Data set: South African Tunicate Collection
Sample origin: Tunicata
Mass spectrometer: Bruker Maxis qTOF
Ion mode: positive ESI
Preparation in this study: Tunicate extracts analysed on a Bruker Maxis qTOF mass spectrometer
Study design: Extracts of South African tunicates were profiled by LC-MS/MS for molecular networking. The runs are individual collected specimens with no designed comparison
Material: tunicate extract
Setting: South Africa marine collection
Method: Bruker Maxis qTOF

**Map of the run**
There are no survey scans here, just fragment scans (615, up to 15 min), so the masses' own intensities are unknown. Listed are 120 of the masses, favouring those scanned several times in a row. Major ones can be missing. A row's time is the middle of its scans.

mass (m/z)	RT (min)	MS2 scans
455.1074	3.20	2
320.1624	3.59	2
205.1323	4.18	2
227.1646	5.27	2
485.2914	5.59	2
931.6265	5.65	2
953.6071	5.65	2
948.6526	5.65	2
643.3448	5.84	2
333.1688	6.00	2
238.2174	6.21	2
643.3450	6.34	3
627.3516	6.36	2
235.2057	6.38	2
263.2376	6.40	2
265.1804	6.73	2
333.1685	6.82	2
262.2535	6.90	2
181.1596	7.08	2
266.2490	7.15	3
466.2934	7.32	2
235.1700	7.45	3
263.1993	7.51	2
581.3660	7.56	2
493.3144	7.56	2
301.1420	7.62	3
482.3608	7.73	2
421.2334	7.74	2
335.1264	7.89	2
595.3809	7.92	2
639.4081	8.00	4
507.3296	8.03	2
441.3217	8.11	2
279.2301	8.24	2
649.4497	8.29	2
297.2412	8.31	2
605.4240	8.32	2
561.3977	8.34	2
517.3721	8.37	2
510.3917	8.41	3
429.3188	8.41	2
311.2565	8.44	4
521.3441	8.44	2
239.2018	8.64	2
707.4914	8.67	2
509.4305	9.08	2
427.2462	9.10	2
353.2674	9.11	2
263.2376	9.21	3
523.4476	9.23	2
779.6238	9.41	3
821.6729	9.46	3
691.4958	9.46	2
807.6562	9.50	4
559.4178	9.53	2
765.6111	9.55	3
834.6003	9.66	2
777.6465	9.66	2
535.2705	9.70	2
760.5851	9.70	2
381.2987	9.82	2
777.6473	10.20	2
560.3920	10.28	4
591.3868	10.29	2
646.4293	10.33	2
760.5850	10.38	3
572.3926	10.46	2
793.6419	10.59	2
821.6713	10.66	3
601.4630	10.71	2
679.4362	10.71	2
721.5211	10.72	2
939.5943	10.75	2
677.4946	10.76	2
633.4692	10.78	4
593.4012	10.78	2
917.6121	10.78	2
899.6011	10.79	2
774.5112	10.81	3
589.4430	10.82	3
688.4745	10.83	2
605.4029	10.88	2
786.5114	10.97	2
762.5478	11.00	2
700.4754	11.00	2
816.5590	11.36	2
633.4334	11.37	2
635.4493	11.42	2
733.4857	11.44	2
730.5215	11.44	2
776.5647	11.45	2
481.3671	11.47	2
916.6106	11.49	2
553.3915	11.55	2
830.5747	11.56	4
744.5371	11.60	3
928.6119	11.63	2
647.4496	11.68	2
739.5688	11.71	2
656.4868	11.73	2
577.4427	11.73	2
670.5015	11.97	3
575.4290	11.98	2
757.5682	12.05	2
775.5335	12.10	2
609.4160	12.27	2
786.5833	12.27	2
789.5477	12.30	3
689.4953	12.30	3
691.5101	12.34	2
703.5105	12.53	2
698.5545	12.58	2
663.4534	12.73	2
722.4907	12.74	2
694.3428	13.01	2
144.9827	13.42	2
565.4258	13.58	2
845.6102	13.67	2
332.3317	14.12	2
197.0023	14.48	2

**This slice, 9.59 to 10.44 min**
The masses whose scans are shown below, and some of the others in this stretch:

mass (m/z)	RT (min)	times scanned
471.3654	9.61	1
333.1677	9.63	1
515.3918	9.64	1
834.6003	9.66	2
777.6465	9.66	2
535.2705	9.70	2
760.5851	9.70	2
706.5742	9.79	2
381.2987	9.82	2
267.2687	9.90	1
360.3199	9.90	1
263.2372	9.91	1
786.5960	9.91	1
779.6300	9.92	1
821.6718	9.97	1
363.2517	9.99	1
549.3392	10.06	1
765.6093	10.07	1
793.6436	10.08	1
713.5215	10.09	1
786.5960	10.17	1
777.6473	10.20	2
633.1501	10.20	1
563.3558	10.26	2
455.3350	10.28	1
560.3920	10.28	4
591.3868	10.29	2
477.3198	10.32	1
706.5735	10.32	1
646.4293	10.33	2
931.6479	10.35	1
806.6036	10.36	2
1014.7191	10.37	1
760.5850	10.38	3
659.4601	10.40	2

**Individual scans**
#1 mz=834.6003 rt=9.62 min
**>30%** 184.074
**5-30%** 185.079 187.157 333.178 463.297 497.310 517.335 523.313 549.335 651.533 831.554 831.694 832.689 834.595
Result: PC 40:6, C48H84NO8P, [M+H]+; phosphatidylcholine by its class-specific fragments.
Peaks: 184.074 = C5H15NO4P+ | 463.297 = C27H44O4P+ | 549.335 = C31H50O6P+ | 834.595 = C48H85NO8P+ (precursor)

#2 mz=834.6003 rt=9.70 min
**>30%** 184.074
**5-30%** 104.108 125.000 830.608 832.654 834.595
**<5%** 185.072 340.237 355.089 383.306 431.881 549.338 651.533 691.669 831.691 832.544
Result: Level 3: PC 40:6 | C48H84NO8P | [M+H]+.
Peaks: 104.108 = C5H14NO+ | 125.000 = C2H6O4P+ | 184.074 = C5H15NO4P+ | 834.595 = C48H85NO8P+ (precursor)

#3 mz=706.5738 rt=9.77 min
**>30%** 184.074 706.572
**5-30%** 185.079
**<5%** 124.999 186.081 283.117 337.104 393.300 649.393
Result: Level 3: PC O-31:0 | C39H80NO7P | [M+H]+.
Peaks: 124.999 = C2H6O4P+ | 184.074 = C5H15NO4P+ | 706.572 = C39H81NO7P+ (precursor)

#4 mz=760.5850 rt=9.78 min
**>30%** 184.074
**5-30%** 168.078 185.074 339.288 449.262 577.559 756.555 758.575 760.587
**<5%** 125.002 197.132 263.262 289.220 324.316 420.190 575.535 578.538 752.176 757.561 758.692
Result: Fragments are those of a phosphatidylcholine. Mass fits PC 34:1, C42H82NO8P, as [M+H]+. Only the total of carbons and double bonds is known.
Peaks: 168.078 = C5H15NO3P+ | 184.074 = C5H15NO4P+ | 197.132 = C15H17+ | 339.288 = C21H39O3+ | 760.587 = C42H83NO8P+ (precursor)

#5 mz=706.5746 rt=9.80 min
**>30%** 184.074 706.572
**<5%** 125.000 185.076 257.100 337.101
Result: Lipid: PC O-31:0 (C39H80NO7P, [M+H]+).
Peaks: 184.074 = C5H15NO4P+ | 706.572 = C39H81NO7P+ (precursor)

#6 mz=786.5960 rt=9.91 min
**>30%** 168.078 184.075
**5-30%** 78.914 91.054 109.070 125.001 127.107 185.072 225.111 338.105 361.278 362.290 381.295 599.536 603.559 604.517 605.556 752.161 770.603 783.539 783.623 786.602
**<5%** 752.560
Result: PC 36:2, C44H84NO8P, [M+H]+; phosphatidylcholine by its class-specific fragments. Sum composition; the individual chains are not resolved.
Peaks: 91.054 = C7H7+ | 125.001 = C2H6O4P+ | 168.078 = C5H15NO3P+ | 225.111 = C12H17O4+ | 362.290 = C19H40NO5+ | 599.536 = C40H71O3+ | 752.560 = C43H79NO7P+ | 786.602 = C44H85NO8P+ (precursor)

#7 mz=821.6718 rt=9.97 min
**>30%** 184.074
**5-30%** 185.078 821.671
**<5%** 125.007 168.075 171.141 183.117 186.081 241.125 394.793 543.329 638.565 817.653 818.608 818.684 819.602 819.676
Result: Ion formula C45H94N2O8P+; adduct and structure open. Estimated probability 0.99.
Peaks: 184.074 = C5H15NO4P+ | 821.671 = C45H94N2O8P+ (precursor)

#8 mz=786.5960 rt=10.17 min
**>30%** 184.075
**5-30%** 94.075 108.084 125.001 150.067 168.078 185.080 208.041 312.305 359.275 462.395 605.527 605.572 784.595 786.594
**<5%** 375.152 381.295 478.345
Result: PC 36:2, C44H84NO8P, [M+H]+; phosphatidylcholine by its class-specific fragments. Sum composition; the individual chains are not resolved.
Peaks: 125.001 = C2H6O4P+ | 168.078 = C5H15NO3P+ | 359.275 = C27H35+ | 462.395 = C29H52NO3+ | 786.594 = C44H85NO8P+ (precursor)

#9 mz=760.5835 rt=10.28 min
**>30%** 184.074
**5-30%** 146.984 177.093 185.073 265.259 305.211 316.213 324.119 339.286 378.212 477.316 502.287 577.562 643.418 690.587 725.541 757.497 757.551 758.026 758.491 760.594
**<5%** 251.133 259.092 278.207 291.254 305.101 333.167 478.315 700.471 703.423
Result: Ion C42H83NO8P+, likely [M+H]+ of C42H82NO8P; structure open. Estimated probability 0.93.
Peaks: 146.984 = C4H4O4P+ | 184.074 = C5H15NO4P+ | 291.254 = C16H35O4+ | 305.211 = C19H29O3+ | 316.213 = C16H30NO5+ | 324.119 = C12H23NO7P+ | 760.594 = C42H83NO8P+ (precursor)

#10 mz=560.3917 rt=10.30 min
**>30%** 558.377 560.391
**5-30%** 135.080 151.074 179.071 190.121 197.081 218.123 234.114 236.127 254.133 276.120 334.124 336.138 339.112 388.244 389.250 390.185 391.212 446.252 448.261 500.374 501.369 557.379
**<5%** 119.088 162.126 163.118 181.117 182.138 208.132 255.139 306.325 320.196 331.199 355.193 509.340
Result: Best ion formula, uncertain: C31H55NNaO6+. A better scan would help confirm this.

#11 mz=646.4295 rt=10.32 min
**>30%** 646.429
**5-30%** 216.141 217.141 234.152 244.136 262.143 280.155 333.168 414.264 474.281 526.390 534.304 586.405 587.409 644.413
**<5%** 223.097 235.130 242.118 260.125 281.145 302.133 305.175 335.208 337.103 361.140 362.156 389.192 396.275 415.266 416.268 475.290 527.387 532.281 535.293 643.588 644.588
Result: Ion C35H61NNaO8+, likely [M+Na]+ of C35H61NO8; structure open. A better scan would help confirm this. Estimated probability 0.71.
Peaks: 223.097 = C12H15O4+ | 235.130 = C12H20NaO3+ | 260.125 = C13H19NNaO3+ | 335.208 = C16H31O7+ | 362.156 = C17H25NNaO6+ | 389.192 = C20H30NaO6+ | 414.264 = C23H37NNaO4+ | 416.268 = C21H38NO7+ | 474.281 = C25H41NNaO6+ | 534.304 = C27H45NNaO8+ | 586.405 = C33H57NNaO6+ loss of C2H4O2 | 646.429 = C35H61NNaO8+ (precursor)

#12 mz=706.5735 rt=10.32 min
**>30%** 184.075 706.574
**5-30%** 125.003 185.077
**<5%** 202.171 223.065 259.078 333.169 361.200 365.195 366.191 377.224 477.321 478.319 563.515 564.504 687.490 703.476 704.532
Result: Level 3: PC O-31:0 | C39H80NO7P | [M+H]+. Sum composition; the individual chains are not resolved.

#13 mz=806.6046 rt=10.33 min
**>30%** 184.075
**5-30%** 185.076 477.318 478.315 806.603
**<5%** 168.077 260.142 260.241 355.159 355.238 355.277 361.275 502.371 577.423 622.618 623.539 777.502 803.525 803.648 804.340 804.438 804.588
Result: The ion is best explained as C47H85NO7P+.
Peaks: 355.238 = C20H36O3P+ | 806.603 = C47H85NO7P+ (precursor)

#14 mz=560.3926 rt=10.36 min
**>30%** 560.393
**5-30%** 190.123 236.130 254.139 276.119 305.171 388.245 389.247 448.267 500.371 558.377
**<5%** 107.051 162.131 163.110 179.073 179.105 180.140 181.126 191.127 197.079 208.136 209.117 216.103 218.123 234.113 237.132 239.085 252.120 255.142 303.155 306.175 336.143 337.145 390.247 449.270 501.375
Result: Ion C31H55NNaO6+, likely [M+Na]+ of C31H55NO6; structure open. Estimated probability 0.82.
Peaks: 163.110 = C9H16NaO+ | 179.105 = C9H16NaO2+ | 180.140 = C11H18NO+ | 190.123 = C12H16NO+ | 197.079 = C8H14NaO4+ | 216.103 = C13H14NO2+ | 234.113 = C13H16NO3+ | 236.130 = C13H18NO3+ | 252.120 = C11H19NNaO4+ | 254.139 = C13H20NO4+ | 303.155 = C16H24NaO4+ | 305.171 = C16H26NaO4+ | 336.143 = C15H23NNaO6+ | 388.245 = C21H35NNaO4+ | 448.267 = C23H39NNaO6+ | 500.371 = C29H51NNaO4+ loss of C2H4O2 | 560.393 = C31H55NNaO6+ (precursor)

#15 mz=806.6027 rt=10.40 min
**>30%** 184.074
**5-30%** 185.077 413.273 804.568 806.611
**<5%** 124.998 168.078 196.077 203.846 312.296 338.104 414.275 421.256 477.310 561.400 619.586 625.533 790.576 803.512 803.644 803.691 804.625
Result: Level 4: C47H85NO7P+.
Peaks: 168.078 = C5H15NO3P+ | 184.074 = C5H15NO4P+ | 806.611 = C47H85NO7P+ (precursor)

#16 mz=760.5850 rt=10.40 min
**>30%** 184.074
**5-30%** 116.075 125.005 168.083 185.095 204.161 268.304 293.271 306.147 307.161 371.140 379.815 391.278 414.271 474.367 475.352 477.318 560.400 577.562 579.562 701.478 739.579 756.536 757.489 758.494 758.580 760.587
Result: phosphatidylcholine; PC 34:1; C42H82NO8P; [M+H]+. Sum composition; the individual chains are not resolved.
Peaks: 184.074 = C5H15NO4P+ | 204.161 = C10H22NO3+ | 306.147 = C13H25NO5P+

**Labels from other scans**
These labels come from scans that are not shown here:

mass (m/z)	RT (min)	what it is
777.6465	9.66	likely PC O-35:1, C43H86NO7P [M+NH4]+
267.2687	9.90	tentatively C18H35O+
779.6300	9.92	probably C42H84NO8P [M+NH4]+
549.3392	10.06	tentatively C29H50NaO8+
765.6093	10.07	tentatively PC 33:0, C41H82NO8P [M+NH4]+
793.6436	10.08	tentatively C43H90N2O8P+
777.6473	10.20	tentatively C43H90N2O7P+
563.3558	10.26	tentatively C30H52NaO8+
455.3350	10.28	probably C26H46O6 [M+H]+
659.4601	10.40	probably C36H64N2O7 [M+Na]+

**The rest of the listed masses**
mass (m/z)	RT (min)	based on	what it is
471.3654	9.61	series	probably a PEG-type polymer or detergent, one of a series 44.026 Da apart in neutral mass
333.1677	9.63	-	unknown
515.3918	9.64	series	probably a PEG-type polymer or detergent, one of a series 44.026 Da apart in neutral mass
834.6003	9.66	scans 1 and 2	PC 40:6, C48H84NO8P [M+H]+
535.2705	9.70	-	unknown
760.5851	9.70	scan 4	PC 34:1, C42H82NO8P [M+H]+
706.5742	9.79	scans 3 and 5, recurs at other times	PC O-31:0, C39H80NO7P [M+H]+ (perhaps background, or a peak's tail)
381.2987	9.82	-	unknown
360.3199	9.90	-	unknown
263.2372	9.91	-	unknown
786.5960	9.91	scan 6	PC 36:2, C44H84NO8P [M+H]+
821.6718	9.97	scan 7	C45H94N2O8P+
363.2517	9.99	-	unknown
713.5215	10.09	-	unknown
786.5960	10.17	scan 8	PC 36:2, C44H84NO8P [M+H]+
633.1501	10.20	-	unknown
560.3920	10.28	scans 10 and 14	probably C31H55NO6 [M+Na]+
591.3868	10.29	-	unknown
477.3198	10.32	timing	probably [M+Na]+ of the molecule that gives 455.3350 (C26H46O6)
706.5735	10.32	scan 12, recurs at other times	PC O-31:0, C39H80NO7P [M+H]+ (perhaps background, or a peak's tail)
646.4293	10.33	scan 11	probably C35H61NO8 [M+Na]+
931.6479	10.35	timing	probably [2M+Na]+ of the molecule that gives 455.3350 (C26H46O6)
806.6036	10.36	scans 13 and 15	C47H85NO7P+
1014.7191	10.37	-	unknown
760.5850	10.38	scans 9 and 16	PC 34:1, C42H82NO8P [M+H]+

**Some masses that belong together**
- At 10.28 min, 3 masses probably come from one molecule, C26H46O6: 455.3350 [M+H]+, 477.3198 [M+Na]+ and 931.6479 [2M+Na]+.